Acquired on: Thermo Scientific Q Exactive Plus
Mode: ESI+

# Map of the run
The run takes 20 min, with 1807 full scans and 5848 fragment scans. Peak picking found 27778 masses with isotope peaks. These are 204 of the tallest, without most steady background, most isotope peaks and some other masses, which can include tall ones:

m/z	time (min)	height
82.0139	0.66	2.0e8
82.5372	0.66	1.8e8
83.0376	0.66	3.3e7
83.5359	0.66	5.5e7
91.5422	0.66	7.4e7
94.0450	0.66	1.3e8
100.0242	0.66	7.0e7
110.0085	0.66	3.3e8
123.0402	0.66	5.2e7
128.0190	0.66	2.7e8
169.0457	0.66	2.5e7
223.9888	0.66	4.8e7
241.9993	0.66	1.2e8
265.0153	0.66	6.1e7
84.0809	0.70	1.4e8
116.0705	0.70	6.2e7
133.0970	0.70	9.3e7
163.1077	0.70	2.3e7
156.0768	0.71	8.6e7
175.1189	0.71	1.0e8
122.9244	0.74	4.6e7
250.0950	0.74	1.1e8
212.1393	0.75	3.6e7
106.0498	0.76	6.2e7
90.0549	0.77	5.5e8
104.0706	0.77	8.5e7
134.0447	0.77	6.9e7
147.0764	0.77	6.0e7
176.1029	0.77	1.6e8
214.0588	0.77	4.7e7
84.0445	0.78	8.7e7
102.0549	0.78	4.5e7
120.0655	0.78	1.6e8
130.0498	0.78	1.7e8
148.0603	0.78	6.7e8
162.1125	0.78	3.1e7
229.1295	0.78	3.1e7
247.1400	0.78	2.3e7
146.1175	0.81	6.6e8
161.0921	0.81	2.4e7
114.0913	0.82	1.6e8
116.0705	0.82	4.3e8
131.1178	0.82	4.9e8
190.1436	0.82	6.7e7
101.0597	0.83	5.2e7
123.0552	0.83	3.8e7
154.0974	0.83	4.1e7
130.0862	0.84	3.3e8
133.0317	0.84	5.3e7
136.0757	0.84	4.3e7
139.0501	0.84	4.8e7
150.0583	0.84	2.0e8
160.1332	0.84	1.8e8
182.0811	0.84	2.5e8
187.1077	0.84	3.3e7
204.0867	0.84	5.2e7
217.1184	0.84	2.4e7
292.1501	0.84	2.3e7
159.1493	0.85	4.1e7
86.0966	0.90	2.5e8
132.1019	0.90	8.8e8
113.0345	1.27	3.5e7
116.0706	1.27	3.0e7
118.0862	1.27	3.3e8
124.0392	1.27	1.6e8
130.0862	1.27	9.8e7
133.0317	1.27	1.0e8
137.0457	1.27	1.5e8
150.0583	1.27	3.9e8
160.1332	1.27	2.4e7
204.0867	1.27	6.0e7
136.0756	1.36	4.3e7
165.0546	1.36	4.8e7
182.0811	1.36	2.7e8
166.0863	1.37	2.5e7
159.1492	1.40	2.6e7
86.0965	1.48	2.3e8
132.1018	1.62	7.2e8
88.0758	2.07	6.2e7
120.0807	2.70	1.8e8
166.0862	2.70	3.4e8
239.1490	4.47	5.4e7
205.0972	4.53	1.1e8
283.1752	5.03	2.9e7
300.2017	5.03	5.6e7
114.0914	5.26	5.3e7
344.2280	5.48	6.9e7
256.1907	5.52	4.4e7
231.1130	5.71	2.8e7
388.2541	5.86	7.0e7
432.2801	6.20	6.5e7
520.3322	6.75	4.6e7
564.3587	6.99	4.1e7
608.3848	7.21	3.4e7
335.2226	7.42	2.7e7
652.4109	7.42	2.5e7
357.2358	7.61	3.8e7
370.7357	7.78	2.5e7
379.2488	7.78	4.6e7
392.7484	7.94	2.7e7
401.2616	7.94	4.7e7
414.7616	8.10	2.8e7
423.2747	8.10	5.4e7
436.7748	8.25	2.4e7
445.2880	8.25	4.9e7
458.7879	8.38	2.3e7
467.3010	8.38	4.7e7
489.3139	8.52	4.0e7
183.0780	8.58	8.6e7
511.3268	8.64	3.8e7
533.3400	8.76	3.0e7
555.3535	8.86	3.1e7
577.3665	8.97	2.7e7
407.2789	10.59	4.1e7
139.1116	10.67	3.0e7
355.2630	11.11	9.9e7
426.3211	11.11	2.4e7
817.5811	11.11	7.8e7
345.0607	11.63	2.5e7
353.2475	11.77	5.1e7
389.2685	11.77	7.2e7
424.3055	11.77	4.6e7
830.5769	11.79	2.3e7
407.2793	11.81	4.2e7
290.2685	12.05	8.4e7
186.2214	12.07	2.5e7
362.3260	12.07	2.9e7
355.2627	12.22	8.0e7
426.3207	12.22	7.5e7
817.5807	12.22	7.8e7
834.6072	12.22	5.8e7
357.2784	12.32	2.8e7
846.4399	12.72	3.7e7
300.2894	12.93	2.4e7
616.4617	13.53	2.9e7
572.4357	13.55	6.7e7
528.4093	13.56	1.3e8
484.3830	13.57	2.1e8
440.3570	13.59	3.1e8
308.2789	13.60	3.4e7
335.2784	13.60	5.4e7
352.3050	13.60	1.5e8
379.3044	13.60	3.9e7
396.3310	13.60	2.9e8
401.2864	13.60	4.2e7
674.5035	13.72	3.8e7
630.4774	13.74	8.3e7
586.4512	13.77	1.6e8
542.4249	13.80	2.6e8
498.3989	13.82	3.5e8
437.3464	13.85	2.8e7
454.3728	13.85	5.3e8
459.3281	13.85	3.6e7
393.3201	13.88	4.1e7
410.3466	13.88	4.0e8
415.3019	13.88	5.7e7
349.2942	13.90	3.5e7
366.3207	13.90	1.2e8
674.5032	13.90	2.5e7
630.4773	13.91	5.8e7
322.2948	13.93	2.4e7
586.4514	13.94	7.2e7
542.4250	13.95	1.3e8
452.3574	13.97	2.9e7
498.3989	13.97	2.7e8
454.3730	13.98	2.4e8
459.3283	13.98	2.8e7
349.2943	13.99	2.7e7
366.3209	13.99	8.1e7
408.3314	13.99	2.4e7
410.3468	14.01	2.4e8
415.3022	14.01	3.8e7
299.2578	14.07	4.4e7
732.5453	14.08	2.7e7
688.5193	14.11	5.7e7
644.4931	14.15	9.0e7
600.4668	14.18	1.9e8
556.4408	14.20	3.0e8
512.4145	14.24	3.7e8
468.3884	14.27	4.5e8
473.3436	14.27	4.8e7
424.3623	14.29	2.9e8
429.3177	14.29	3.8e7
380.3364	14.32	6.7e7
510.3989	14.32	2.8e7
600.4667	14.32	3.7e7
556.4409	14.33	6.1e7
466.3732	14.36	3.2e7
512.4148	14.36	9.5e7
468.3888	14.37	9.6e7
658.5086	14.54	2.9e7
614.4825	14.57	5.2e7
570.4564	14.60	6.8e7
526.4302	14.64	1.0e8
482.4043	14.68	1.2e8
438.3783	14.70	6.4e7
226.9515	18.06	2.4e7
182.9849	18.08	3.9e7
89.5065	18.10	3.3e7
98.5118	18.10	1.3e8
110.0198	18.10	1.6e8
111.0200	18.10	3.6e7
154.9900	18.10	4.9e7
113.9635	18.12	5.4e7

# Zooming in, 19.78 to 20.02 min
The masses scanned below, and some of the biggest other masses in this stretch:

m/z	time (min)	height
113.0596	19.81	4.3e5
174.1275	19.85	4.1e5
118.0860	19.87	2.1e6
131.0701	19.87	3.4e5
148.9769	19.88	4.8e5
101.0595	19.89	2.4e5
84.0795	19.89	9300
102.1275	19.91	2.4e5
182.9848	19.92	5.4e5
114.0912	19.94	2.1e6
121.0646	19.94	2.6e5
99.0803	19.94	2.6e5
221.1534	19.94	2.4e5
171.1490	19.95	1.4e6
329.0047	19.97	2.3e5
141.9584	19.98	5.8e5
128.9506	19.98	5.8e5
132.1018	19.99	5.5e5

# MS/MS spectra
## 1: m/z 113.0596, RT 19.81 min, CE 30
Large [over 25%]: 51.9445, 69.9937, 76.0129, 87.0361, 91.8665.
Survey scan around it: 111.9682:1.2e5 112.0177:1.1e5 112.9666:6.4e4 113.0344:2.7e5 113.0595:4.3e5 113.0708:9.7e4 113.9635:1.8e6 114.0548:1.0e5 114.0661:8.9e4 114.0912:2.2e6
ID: Best ion formula, uncertain: C6H9O2+. Some main peaks are unassigned, so the spectrum may be mixed. The spectrum may be mixed.

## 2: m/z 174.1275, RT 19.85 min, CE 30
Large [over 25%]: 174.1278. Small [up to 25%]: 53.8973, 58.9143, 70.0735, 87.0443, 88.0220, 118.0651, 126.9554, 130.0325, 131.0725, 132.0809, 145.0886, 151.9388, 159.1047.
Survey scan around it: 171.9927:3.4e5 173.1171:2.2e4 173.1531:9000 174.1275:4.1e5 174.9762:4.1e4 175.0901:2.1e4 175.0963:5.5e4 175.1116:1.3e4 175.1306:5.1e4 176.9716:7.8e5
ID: [M+H]+ of C12H15N, probably 2,2,4-Trimethyl-1,2-dihydroquinoline, CC1=CC(C)(C)Nc2ccccc21. This scan alone may not settle the call.
Candidates for C12H15N [M+H]+, with the chance of each: 2,2,4-Trimethyl-1,2-dihydroquinoline, CC1=CC(C)(C)Nc2ccccc21, p=0.77 | other, p=0.23
Assigned peaks: 118.0651 C8H8N+ | 131.0725 C9H9N+• | 132.0809 C9H10N+ | 145.0886 C10H11N+• | 159.1047 C11H13N+• | 174.1278 precursor

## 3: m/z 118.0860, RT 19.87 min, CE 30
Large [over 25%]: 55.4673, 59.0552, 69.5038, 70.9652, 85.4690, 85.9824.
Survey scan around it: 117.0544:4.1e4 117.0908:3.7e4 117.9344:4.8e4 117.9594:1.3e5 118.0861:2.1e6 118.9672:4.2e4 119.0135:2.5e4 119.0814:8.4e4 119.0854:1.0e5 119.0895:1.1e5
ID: Ion formula C5H12NO2+; adduct and structure open. Some main peaks are unassigned, so the spectrum may be mixed.

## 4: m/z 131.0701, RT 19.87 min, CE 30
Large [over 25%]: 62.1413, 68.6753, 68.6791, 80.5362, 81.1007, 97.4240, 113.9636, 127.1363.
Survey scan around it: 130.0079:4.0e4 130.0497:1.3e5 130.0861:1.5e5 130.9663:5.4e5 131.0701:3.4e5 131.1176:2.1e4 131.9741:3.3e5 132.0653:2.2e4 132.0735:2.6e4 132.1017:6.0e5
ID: Best ion formula, uncertain: C6H11O3+. Some main peaks are unassigned, so the spectrum may be mixed. The spectrum may be mixed.

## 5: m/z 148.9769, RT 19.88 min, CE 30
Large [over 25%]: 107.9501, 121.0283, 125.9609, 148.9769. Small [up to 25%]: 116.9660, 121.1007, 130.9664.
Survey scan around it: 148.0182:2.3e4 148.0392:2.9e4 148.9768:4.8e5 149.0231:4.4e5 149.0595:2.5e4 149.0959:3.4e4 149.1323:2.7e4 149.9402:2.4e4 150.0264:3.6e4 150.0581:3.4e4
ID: Likely inorganic or metal-containing ion. The spectrum may be mixed.

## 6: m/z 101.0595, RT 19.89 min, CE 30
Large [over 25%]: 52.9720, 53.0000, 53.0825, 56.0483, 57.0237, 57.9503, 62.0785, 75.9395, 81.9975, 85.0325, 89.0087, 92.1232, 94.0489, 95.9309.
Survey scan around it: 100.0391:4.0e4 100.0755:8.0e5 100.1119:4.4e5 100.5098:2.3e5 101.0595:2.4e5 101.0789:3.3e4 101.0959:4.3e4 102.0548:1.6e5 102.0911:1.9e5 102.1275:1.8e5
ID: Best ion formula, uncertain: C5H9O2+. This ion alone may not settle the call. Some main peaks are unassigned, so the spectrum may be mixed. The spectrum may be mixed.

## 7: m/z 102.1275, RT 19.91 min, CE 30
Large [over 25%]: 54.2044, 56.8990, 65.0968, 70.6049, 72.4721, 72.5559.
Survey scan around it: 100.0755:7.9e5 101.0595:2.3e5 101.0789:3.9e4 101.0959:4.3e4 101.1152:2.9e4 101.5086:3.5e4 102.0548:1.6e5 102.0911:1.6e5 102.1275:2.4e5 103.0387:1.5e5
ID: Best ion formula, uncertain: C6H16N+. This scan alone may not settle the call. Some main peaks are unassigned, so the spectrum may be mixed. The spectrum may be mixed.

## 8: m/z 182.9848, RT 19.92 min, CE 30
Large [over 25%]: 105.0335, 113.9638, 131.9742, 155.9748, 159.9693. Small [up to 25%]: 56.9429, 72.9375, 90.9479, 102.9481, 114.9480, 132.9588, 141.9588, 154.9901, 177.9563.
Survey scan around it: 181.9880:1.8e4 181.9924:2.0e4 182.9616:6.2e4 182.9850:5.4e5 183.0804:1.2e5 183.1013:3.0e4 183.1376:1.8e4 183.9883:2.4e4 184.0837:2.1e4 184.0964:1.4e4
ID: Likely inorganic or metal-containing ion.

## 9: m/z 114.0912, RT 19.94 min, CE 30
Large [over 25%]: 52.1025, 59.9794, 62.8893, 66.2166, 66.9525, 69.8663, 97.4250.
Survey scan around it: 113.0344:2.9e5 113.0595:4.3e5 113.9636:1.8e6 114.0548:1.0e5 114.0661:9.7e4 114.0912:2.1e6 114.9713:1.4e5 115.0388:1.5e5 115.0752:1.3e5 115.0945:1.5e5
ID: Best ion formula, uncertain: C6H12NO+. Some main peaks are unassigned, so the spectrum may be mixed.

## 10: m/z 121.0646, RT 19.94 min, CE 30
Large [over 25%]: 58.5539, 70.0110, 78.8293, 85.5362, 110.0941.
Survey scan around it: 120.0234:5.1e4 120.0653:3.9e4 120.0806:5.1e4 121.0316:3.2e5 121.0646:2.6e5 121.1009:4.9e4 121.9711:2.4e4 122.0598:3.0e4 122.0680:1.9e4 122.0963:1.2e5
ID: Ion formula C8H9O+; adduct and structure open. May be an in-source fragment. Some main peaks are unassigned, so the spectrum may be mixed. The spectrum may be mixed.

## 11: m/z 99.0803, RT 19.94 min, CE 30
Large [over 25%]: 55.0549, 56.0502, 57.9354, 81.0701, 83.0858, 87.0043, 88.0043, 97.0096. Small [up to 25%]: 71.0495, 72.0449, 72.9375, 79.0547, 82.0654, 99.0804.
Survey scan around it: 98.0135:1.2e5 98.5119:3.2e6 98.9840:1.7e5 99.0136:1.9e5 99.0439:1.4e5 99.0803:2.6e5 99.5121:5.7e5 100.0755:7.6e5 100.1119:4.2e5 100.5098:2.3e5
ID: Ion C6H11O+, likely [M+H]+ of C6H10O; structure open. The spectrum may be mixed.

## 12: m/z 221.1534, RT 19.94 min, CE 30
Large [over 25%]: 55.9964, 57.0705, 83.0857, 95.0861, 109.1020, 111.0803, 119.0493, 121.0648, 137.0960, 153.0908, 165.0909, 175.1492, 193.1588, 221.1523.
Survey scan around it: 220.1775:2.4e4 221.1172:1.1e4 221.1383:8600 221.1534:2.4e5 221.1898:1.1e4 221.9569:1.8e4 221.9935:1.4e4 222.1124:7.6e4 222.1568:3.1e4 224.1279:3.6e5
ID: Ion formula C14H21O2+; adduct and structure open.
Assigned peaks: 57.0705 C4H9+ | 83.0857 C6H11+ | 95.0861 C7H11+ | 109.1020 C8H13+ | 111.0803 C7H11O+ | 119.0493 C8H7O+ | 121.0648 C8H9O+ | 137.0960 C9H13O+ | 153.0908 C9H13O2+ | 165.0909 C10H13O2+ | 193.1588 C13H21O+ | 221.1523 precursor

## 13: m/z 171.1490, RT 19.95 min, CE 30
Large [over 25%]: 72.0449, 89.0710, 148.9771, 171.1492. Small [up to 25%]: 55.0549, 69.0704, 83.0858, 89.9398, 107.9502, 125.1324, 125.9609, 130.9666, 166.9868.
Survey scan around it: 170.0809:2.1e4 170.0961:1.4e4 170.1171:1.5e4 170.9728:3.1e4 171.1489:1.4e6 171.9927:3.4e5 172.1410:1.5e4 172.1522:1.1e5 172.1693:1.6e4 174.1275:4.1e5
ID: Ion C9H19N2O+, likely [M+H]+ of C9H18N2O; structure open.
Candidates for C9H18N2O [M+H]+, with the chance of each: 3-Cyclohexyl-1,1-dimethylurea, CN(C)C(=O)NC1CCCCC1, p=0.49 | other, p=0.51
Assigned peaks: 55.0549 C4H7+ | 69.0704 C5H9+ | 72.0449 C3H6NO+ | 83.0858 C6H11+ | 89.0710 C3H9N2O+ | 171.1492 precursor

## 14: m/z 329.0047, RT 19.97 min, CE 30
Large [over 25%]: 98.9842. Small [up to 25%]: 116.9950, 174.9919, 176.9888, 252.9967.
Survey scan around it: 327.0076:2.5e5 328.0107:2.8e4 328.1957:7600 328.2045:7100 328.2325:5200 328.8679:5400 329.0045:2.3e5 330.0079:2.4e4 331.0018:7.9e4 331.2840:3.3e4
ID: Best ion formula, uncertain: C9H19Cl3O4P+. The selected precursor is its M+2 isotope peak.

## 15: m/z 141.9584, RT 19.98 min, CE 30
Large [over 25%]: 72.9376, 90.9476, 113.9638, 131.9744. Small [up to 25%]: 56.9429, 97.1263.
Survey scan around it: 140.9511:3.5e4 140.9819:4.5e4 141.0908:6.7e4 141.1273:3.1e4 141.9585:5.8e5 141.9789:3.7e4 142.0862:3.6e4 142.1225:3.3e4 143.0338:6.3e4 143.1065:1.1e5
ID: Likely inorganic or metal-containing ion.

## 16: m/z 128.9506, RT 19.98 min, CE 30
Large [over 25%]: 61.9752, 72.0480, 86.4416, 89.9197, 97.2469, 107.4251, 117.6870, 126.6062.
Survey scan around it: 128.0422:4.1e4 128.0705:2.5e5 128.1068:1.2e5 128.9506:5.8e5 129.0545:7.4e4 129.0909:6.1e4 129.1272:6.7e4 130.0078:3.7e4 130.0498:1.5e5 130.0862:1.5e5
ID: Best ion formula, uncertain: C2H3Cl2O2+. Some main peaks are unassigned, so the spectrum may be mixed.

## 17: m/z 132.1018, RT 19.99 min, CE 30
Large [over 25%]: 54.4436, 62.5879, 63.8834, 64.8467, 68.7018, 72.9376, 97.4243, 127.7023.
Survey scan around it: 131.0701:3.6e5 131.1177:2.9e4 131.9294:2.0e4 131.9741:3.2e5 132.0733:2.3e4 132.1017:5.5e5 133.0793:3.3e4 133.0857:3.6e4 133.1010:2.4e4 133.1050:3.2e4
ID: Best ion formula, uncertain: C6H14NO2+. This scan alone may not settle the call. Some main peaks are unassigned, so the spectrum may be mixed.

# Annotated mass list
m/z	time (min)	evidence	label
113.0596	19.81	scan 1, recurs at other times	tentatively C6H9O2+ (the spectrum may be mixed) (perhaps background, or a peak's tail)
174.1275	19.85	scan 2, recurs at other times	likely 2,2,4-Trimethyl-1,2-dihydroquinoline, C12H15N [M+H]+, usually a lab contaminant (perhaps background, or a peak's tail)
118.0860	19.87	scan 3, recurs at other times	probably C5H12NO2+ (the spectrum may be mixed) (perhaps background, or a peak's tail)
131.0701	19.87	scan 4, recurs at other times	tentatively C6H11O3+ (the spectrum may be mixed) (perhaps background, or a peak's tail)
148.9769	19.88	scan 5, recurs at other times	probably an inorganic or metal-containing ion (perhaps background, or a peak's tail)
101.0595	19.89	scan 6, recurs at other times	tentatively C5H9O2+ (the spectrum may be mixed) (perhaps background, or a peak's tail)
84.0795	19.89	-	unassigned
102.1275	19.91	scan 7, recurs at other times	tentatively C6H16N+ (the spectrum may be mixed) (perhaps background, or a peak's tail)
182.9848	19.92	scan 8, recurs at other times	probably an inorganic or metal-containing ion (perhaps background, or a peak's tail)
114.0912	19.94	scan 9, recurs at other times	tentatively C6H12NO+ (the spectrum may be mixed) (perhaps background, or a peak's tail)
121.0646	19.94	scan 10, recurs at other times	probably C8H9O+ (the spectrum may be mixed) (perhaps background, or a peak's tail)
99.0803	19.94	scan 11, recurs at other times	probably C6H10O [M+H]+ (the spectrum may be mixed) (perhaps background, or a peak's tail)
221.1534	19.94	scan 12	C14H21O2+
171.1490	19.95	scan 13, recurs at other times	probably C9H18N2O [M+H]+ (perhaps background, or a peak's tail)
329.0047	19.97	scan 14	perhaps an isotope peak of C9H19Cl3O4P+
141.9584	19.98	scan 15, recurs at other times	probably an inorganic or metal-containing ion (perhaps background, or a peak's tail)
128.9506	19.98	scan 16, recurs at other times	tentatively C2H3Cl2O2+ (the spectrum may be mixed) (perhaps background, or a peak's tail)
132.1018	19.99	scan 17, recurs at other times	tentatively C6H14NO2+ (the spectrum may be mixed) (perhaps background, or a peak's tail)